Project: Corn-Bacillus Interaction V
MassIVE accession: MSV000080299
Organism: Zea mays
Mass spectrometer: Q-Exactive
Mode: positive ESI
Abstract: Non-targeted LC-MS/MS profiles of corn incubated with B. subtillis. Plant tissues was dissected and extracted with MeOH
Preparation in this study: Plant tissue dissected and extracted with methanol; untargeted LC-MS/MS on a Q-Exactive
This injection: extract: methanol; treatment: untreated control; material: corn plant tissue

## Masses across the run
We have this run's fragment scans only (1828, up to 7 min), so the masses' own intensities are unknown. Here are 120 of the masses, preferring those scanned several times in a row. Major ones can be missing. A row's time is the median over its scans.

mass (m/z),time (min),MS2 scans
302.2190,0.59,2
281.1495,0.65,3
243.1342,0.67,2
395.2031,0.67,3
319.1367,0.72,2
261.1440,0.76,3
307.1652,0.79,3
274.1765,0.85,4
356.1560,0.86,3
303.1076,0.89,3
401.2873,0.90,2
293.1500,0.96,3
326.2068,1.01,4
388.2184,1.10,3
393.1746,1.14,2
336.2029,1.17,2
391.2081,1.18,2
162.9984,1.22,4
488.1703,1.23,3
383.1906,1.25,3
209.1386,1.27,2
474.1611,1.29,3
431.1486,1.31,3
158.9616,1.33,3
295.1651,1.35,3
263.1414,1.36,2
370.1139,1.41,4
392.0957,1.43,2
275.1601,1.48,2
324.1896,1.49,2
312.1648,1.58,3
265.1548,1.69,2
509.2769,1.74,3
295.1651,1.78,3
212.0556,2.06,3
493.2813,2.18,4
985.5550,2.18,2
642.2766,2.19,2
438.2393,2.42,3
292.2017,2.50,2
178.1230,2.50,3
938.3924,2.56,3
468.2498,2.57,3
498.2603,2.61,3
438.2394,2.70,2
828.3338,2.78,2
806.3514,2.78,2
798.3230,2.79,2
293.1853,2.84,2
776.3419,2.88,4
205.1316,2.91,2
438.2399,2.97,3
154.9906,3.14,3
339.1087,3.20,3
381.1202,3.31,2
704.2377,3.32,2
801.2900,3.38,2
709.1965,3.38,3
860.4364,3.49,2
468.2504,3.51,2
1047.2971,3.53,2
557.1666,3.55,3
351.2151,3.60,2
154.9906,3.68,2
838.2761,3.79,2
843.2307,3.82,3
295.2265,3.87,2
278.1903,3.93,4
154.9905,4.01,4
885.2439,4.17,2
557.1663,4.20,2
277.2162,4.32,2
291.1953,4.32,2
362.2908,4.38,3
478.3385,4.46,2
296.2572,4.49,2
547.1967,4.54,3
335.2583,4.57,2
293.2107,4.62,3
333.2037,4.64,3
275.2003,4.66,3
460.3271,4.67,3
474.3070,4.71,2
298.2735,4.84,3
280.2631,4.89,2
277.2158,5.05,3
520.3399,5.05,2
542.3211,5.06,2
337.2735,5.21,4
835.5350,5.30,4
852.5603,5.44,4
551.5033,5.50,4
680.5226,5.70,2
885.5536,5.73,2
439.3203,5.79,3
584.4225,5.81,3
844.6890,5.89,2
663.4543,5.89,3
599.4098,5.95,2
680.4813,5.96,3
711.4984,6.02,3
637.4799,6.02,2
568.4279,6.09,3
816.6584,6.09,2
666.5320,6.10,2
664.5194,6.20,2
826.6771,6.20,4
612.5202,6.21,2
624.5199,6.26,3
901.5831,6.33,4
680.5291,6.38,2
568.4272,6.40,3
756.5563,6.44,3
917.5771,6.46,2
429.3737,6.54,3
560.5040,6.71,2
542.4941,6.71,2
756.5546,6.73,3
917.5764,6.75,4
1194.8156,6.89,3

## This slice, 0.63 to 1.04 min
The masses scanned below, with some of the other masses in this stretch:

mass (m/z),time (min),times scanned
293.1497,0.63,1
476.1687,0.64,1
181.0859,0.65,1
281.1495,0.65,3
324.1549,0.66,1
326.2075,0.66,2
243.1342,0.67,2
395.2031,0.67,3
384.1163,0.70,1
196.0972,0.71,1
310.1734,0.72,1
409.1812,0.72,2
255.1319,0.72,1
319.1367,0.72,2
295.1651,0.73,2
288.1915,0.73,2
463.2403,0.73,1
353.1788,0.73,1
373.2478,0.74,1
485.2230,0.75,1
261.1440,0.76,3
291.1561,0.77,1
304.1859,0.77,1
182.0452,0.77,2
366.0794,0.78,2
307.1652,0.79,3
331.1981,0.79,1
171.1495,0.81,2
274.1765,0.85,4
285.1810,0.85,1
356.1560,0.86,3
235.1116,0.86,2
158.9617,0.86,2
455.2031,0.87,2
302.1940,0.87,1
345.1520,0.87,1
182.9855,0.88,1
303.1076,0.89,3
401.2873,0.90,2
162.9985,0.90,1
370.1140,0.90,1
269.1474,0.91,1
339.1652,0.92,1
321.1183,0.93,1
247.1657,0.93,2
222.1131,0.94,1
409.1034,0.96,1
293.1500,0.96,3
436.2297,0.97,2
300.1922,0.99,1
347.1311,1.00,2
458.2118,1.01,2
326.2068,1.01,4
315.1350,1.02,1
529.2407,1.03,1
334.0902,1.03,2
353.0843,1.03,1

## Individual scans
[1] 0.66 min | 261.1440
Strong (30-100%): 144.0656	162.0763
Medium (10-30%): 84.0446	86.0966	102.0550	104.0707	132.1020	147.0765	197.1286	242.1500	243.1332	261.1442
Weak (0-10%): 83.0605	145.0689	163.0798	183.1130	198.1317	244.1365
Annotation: Ion formula probably C11H21N2O5+. Estimated probability 0.63.
Peak assignments:
261.1442 C11H21N2O5+ (precursor)
243.1332 C11H19N2O4+ (H2O lost)
197.1286 C10H17N2O2+ (CH2O2 + H2O lost)
183.1130 C9H15N2O2+ (C2H6O3 lost)
162.0763 C6H12NO4+ (C5H9NO lost)
147.0765 C5H11N2O3+
144.0656 C6H10NO3+
132.1020 C6H14NO2+
104.0707 C4H10NO2+
102.0550 C4H8NO2+
86.0966 C5H12N+
84.0446 C4H6NO+
83.0605 C4H7N2+

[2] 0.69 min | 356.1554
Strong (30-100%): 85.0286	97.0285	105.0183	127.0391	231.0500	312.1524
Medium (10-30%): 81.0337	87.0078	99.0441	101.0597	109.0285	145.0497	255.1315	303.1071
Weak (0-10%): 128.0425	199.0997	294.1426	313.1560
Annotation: Likely formula C13H22O10 ([M+NH4]+, ion C13H26NO10+). Estimated probability 0.97.
Peak assignments:
303.1071 C13H19O8+ (2 H2O + NH3 lost)
145.0497 C6H9O4+
127.0391 C6H7O3+
109.0285 C6H5O2+
105.0183 C3H5O4+
101.0597 C5H9O2+
99.0441 C5H7O2+
97.0285 C5H5O2+
87.0078 C3H3O3+
85.0286 C4H5O2+
81.0337 C5H5O+

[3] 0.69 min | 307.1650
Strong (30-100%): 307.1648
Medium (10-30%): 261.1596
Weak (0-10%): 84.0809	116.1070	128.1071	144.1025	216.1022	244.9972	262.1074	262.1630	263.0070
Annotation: Ion formula probably C16H23N2O4+. A better scan would help confirm this. Estimated probability 0.68.
Peak assignments:
307.1648 C16H23N2O4+ (precursor)
261.1596 C15H21N2O2+ (CH2O2 lost)
216.1022 C13H14NO2+ (C3H9NO2 lost)
128.1071 C7H14NO+
84.0809 C5H10N+

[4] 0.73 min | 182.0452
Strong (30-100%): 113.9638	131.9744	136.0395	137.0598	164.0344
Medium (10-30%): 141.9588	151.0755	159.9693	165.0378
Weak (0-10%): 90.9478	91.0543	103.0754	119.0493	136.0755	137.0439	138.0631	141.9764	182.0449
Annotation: [M+H]+ of C8H7NO4; probably DIBOA, O=C1C(O)Oc2ccccc2N1O or a near isomer. Much of the strong signal is not assigned to this ion.

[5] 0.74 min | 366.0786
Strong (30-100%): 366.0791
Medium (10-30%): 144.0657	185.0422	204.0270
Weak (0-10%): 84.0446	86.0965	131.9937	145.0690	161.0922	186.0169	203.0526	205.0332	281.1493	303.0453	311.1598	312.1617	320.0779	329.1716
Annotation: Likely formula C14H17NO9 ([M+Na]+, ion C14H17NNaO9+). A better scan would help confirm this. Estimated probability 0.89.
Peak assignments:
366.0791 C14H17NNaO9+ (precursor)
204.0270 C8H7NNaO4+
203.0526 C6H12NaO6+
186.0169 C8H5NNaO3+
185.0422 C6H10NaO5+
144.0657 C6H10NO3+
131.9937 C3H2NO5+
86.0965 C5H12N+
84.0446 C4H6NO+

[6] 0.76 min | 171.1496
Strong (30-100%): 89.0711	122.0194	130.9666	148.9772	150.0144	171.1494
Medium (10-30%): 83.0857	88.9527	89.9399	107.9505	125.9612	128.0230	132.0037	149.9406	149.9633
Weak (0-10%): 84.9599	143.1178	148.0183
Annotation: Ion formula probably C9H19N2O+. The call may need more than this one scan. Much of the strong signal is not assigned to this ion.

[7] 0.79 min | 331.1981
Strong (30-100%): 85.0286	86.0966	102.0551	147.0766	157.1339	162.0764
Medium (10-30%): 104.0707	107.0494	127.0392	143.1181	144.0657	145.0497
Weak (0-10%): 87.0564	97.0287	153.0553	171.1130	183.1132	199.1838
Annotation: Likely formula C14H26N4O5 ([M+H]+, ion C14H27N4O5+). Estimated probability 0.95.
Peak assignments:
183.1132 C9H15N2O2+
171.1130 C8H15N2O2+
162.0764 C6H12NO4+
157.1339 C8H17N2O+
153.0553 C8H9O3+
147.0766 C5H11N2O3+
145.0497 C6H9O4+
144.0657 C6H10NO3+
143.1181 C7H15N2O+
127.0392 C6H7O3+
107.0494 C7H7O+
104.0707 C4H10NO2+
102.0551 C4H8NO2+
97.0287 C5H5O2+
86.0966 C5H12N+
85.0286 C4H5O2+

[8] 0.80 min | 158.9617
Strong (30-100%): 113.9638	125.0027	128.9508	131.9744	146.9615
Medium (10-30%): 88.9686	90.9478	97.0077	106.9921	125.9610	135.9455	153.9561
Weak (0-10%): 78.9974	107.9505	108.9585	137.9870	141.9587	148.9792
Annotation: Reads as salt cluster ion. Estimated probability 0.80.

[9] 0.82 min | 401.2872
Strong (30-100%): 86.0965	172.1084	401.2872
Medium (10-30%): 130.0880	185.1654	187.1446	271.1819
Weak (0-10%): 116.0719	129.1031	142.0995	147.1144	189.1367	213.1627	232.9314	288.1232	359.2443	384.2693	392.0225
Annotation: Likely formula C18H36N6O4 ([M+H]+, ion C18H37N6O4+). Estimated probability 0.95. Likely class: Polypeptides.
Peak assignments:
401.2872 C18H37N6O4+ (precursor)
187.1446 C9H19N2O2+
185.1654 C10H21N2O+
172.1084 C7H14N3O2+
129.1031 C6H13N2O+
86.0965 C5H12N+

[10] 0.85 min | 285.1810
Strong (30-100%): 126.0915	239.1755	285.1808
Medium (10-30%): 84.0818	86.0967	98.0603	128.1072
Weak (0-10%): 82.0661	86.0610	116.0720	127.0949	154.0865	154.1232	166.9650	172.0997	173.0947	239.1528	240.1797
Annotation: Ion formula C14H25N2O4+; adduct and structure open. Estimated probability 1.00. Likely class: Carboxylic acids and derivatives.
Peak assignments:
285.1808 C14H25N2O4+ (precursor)
239.1755 C13H23N2O2+ (CH2O2 lost)
154.1232 C9H16NO+
154.0865 C8H12NO2+
128.1072 C7H14NO+
126.0915 C7H12NO+
98.0603 C5H8NO+
86.0967 C5H12N+
84.0818 C5H10N+

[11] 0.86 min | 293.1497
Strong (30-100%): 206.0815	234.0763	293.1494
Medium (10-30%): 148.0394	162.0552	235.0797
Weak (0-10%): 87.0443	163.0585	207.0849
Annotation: Neutral losses: C3H9N to 234.0763. Ranked ion formulas (unconfirmed): C15H21N2O4+ 0.81. The first would be C15H20N2O4 as [M+H]+. Under C15H21N2O4+: fragments: 234.0763 C12H12NO4+, 206.0815 C11H12NO3+, 162.0552 C9H8NO2+, 148.0394 C8H6NO2+. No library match.

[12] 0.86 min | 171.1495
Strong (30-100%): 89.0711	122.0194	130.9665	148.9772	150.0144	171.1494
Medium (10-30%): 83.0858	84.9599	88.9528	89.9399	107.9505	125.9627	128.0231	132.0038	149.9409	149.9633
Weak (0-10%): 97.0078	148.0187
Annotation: Ion formula probably C9H19N2O+. A better scan would help confirm this. Much of the strong signal is not assigned to this ion.

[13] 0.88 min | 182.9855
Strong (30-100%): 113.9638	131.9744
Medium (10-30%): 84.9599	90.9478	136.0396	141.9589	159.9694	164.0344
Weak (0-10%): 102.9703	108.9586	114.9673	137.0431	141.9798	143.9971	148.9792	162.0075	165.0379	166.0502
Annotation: Reads as inorganic or metal-containing ion. Estimated probability 0.80.

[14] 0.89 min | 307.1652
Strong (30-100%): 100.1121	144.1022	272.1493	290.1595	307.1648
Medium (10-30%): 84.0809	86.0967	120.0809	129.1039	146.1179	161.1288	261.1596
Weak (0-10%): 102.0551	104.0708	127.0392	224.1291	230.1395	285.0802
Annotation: Ion formula probably C16H23N2O4+. A better scan would help confirm this. Estimated probability 0.78.
Peak assignments:
307.1648 C16H23N2O4+ (precursor)
261.1596 C15H21N2O2+ (CH2O2 lost)
230.1395 C11H20NO4+ (C5H3N lost)
224.1291 C12H18NO3+ (C4H5NO lost)
161.1288 C7H17N2O2+
146.1179 C7H16NO2+
144.1022 C7H14NO2+
127.0392 C6H7O3+
120.0809 C8H10N+
104.0708 C4H10NO2+
102.0551 C4H8NO2+
100.1121 C6H14N+
86.0967 C5H12N+
84.0809 C5H10N+

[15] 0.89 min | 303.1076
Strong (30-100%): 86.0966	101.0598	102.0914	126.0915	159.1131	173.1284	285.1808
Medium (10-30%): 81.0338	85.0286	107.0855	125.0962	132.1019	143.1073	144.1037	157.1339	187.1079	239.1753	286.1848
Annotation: This mass peaks at the same time as that of scan 2, and together they fit one molecule, C13H22O10, as [M+NH4]+ there and [M+H-2H2O]+ here. Without that clue: Low-mass fragments fit 143.1073 C8H15O2+, 126.0915 C7H12NO+, 125.0962 C8H13O+, 107.0855 C8H11+, 101.0598 C5H9O2+, 86.0966 C5H12N+, 85.0286 C4H5O2+, 81.0338 C5H5O+. Formula: undetermined. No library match.

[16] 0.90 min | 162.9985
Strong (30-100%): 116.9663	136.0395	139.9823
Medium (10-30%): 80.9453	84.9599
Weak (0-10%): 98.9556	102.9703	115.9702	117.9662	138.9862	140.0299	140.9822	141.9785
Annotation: Reads as inorganic or metal-containing ion. Estimated probability 0.80.

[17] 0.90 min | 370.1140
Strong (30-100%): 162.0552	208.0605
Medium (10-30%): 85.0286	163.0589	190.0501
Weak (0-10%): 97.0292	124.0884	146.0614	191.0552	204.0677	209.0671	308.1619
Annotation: Likely formula C16H19NO9 ([M+H]+, ion C16H20NO9+). Estimated probability 0.99.
Candidates for C16H19NO9 [M+H]+, with the chance of each:
7-hydroxy-2-oxindole-3-acetic acid beta-glucoside, O=C(O)CC1C(=O)Nc2c(OC3OC(CO)C(O)C(O)C3O)cccc21 0.15
something else 0.85
Peak assignments:
208.0605 C10H10NO4+
190.0501 C10H8NO3+
162.0552 C9H8NO2+
97.0292 C5H5O2+
85.0286 C4H5O2+

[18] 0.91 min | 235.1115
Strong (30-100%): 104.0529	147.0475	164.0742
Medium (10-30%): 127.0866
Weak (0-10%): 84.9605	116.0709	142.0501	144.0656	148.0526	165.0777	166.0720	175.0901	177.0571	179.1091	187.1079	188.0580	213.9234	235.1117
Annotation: Likely formula C9H18N2O3S ([M+H]+, ion C9H19N2O3S+). Estimated probability 0.98. Likely class: Carboxylic acids and derivatives.
Peak assignments:
235.1117 C9H19N2O3S+ (precursor)
187.1079 C8H15N2O3+ (CH4S lost)
177.0571 C7H13O3S+ (C2H6N2 lost)
175.0901 C7H15N2OS+ (C2H4O2 lost)
164.0742 C6H14NO2S+ (C3H5NO lost)
147.0475 C6H11O2S+ (C3H8N2O lost)
144.0656 C6H10NO3+ (C3H9NS lost)
142.0501 C6H8NO3+
127.0866 C6H11N2O+
116.0709 C5H10NO2+
104.0529 C4H10NS+

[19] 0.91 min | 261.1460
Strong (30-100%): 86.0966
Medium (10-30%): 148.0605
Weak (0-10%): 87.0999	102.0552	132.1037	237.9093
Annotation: [M+H]+ of C11H20N2O5; probably Leu-Glu, CC(C)CC(N)C(=O)NC(CCC(=O)O)C(=O)O or a near isomer. Estimated probability 0.87. Likely class: Carboxylic acids and derivatives.
Peak assignments:
148.0605 C5H10NO4+
102.0552 C4H8NO2+
86.0966 C5H12N+

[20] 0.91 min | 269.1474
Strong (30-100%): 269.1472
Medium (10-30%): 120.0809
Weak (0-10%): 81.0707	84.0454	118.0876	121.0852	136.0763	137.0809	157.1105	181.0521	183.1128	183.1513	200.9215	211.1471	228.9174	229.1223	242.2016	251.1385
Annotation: Likely formula C11H22N2O4 ([M+Na]+, ion C11H22N2NaO4+). Estimated probability 0.93. Likely class: Carboxylic acids and derivatives. This ion alone may not settle the call.
Peak assignments:
269.1472 C11H22N2NaO4+ (precursor)
183.1128 C9H15N2O2+
137.0809 C5H13O4+
136.0763 C8H10NO+
120.0809 C8H10N+
84.0454 C4H6NO+
81.0707 C6H9+

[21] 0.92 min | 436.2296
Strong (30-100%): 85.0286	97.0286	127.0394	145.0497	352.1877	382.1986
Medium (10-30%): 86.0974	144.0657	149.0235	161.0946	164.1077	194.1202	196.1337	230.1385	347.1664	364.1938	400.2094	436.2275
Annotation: Ion formula probably C18H34N3O9+. A better scan would help confirm this. Estimated probability 0.72.
Peak assignments:
436.2275 C18H34N3O9+ (precursor)
400.2094 C18H30N3O7+ (2 H2O lost)
382.1986 C18H28N3O6+ (3 H2O lost)
352.1877 C17H26N3O5+
230.1385 C11H20NO4+
196.1337 C11H18NO2+
164.1077 C10H14NO+
161.0946 C9H11N3+•
149.0235 C8H5O3+
145.0497 C6H9O4+
144.0657 C6H10NO3+
127.0394 C6H7O3+
97.0286 C5H5O2+
86.0974 C5H12N+
85.0286 C4H5O2+

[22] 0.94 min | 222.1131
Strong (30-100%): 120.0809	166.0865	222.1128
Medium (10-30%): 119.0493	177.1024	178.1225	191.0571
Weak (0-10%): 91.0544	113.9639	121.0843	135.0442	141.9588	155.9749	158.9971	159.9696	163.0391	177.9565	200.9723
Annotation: [M+H]+ of C12H15NO3; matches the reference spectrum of CCC(=O)NC(Cc1ccccc1)C(=O)O. Regioisomers cannot be ruled out by MS2.
Peak assignments:
222.1128 C12H16NO3+ (precursor)
178.1225 C11H16NO+ (CO2 lost)
166.0865 C9H12NO2+ (*NC(Cc1ccccc1)C(=O)O)
163.0391 C9H7O3+ (C3H9N lost)
135.0442 C8H7O2+ (C4H9NO lost)
120.0809 C8H10N+ phenylalanine immonium
119.0493 C8H7O+
91.0544 C7H7+ benzyl/tropylium

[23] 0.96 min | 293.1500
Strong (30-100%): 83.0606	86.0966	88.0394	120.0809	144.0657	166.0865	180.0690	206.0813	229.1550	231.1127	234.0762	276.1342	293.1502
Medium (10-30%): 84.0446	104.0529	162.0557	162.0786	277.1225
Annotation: Ion formula probably C15H21N2O4+. Estimated probability 0.56.
Peak assignments:
293.1502 C15H21N2O4+ (precursor)
234.0762 C12H12NO4+ (C3H9N lost)
231.1127 C13H15N2O2+ (C2H6O2 lost)
206.0813 C11H12NO3+ (C4H9NO lost)
180.0690 C12H8N2+•
166.0865 C9H12NO2+
162.0786 C9H10N2O+•
162.0557 C9H8NO2+
144.0657 C6H10NO3+
120.0809 C8H10N+
88.0394 C3H6NO2+
86.0966 C5H12N+
84.0446 C4H6NO+
83.0606 C4H7N2+

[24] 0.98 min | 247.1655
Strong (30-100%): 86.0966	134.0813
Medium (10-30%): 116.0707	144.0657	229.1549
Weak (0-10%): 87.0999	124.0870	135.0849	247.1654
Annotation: Comes out with scan 20, and together they fit one molecule, C11H22N2O4, as [M+Na]+ there and [M+H]+ here. That would make the ion C11H23N2O4+.
Candidates for C11H22N2O4 [M+H]+, with the chance of each:
CCC(C)C(N)C(=O)NC(C(=O)OC)C(C)O (in silico) 0.10
something else 0.90
Peak assignments:
247.1654 C11H23N2O4+ (precursor)
229.1549 C11H21N2O3+ (H2O lost)
144.0657 C6H10NO3+
134.0813 C5H12NO3+
116.0707 C5H10NO2+
86.0966 C5H12N+

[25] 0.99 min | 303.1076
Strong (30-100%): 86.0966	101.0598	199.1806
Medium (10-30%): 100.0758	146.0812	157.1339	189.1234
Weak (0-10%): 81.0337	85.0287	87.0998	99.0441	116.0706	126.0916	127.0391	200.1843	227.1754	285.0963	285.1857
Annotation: This mass peaks at the same time as that of scan 2, and together they fit one molecule, C13H22O10, as [M+NH4]+ there and [M+H-2H2O]+ here. Without that clue: Low-mass fragments fit 146.0812 C6H12NO3+, 126.0916 C7H12NO+, 116.0706 C5H10NO2+, 86.0966 C5H12N+, 85.0287 C4H5O2+, 81.0337 C5H5O+. Formula: undetermined. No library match.

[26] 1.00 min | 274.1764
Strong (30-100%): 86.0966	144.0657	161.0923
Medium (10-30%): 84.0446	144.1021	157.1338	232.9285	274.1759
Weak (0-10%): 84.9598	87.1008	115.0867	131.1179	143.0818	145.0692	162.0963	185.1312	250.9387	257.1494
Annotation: Ion formula C12H24N3O4+; adduct and structure open. Estimated probability 1.00. Likely class: Carboxylic acids and derivatives.
Peak assignments:
274.1759 C12H24N3O4+ (precursor)
257.1494 C12H21N2O4+ (NH3 lost)
161.0923 C6H13N2O3+
157.1338 C8H17N2O+
144.1021 C7H14NO2+
144.0657 C6H10NO3+
143.0818 C6H11N2O2+
131.1179 C6H15N2O+
115.0867 C5H11N2O+
86.0966 C5H12N+
84.0446 C4H6NO+

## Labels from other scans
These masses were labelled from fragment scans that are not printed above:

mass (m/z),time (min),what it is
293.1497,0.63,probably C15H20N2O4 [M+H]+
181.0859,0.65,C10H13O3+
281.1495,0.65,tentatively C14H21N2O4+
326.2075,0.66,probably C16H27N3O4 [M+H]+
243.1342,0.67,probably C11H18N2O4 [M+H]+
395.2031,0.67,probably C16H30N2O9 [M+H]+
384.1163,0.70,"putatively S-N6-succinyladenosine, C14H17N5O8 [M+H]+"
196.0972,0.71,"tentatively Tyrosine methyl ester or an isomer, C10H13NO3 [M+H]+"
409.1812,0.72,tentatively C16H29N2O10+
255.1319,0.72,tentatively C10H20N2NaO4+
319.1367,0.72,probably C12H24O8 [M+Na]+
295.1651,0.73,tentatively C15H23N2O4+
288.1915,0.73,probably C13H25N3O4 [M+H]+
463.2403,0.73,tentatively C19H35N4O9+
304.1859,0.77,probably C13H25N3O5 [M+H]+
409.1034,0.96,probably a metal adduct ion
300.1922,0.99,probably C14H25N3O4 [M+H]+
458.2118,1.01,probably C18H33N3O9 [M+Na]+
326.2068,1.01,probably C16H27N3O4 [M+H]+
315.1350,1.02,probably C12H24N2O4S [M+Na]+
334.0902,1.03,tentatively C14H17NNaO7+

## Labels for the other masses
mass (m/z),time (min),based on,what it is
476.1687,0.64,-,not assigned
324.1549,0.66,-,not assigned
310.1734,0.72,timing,probably [M+Na]+ of the molecule that gives 288.1915 (C13H25N3O4)
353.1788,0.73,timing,probably [M+Na]+ of the molecule that gives 331.1981 (C14H26N4O5)
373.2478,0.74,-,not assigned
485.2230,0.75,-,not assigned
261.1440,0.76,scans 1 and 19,"likely Leu-Glu or an isomer, C11H20N2O5 [M+H]+"
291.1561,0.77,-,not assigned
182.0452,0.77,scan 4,"likely DIBOA or an isomer, C8H7NO4 [M+H]+ (the spectrum may be mixed)"
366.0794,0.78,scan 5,probably C14H17NO9 [M+Na]+
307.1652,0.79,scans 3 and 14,tentatively C16H23N2O4+
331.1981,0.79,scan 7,probably C14H26N4O5 [M+H]+
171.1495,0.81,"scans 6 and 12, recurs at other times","tentatively C9H19N2O+ (the spectrum may be mixed) (perhaps background, or a peak's tail)"
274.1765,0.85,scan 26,C12H24N3O4+
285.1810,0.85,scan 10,C14H25N2O4+
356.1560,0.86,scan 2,probably C13H22O10 [M+NH4]+
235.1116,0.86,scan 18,probably C9H18N2O3S [M+H]+
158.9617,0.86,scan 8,probably a salt cluster ion
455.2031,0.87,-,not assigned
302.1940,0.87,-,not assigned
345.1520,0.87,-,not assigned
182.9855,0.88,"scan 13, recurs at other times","probably an inorganic or metal-containing ion (perhaps background, or a peak's tail)"
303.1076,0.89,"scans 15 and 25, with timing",probably [M+H-2H2O]+ of the molecule that gives 356.1560 (C13H22O10)
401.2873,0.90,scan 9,probably C18H36N6O4 [M+H]+
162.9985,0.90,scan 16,probably an inorganic or metal-containing ion
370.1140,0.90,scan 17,probably C16H19NO9 [M+H]+
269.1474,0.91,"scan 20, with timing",probably [M+Na]+ of the molecule that gives 247.1657 (C11H22N2O4)
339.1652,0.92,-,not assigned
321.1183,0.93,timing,probably [M+H-H2O]+ of the molecule that gives 356.1560 (C13H22O10)
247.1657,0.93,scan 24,probably C11H22N2O4 [M+H]+
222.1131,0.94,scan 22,"putatively CCC(=O)NC(Cc1ccccc1)C(=O)O, C12H15NO3 [M+H]+"
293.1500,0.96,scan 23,tentatively C15H21N2O4+
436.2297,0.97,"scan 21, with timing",probably [M+H]+ of the molecule that gives 458.2118 (C18H33N3O9)
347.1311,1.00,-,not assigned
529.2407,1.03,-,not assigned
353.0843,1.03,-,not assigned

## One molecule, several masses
- At 0.73 min, 2 masses probably come from one molecule, C13H25N3O4: 288.1915 [M+H]+ and 310.1734 [M+Na]+.
- At 0.79 min, 2 masses probably come from one molecule, C14H26N4O5: 331.1981 [M+H]+ and 353.1788 [M+Na]+.
- At 0.86 min, 3 masses probably come from one molecule, C13H22O10: 356.1560 [M+NH4]+, 321.1183 [M+H-H2O]+ and 303.1076 [M+H-2H2O]+.
- At 0.93 min, 2 masses probably come from one molecule, C11H22N2O4: 247.1657 [M+H]+ and 269.1474 [M+Na]+.
- At 1.01 min, 2 masses probably come from one molecule, C18H33N3O9: 458.2118 [M+Na]+ and 436.2297 [M+H]+.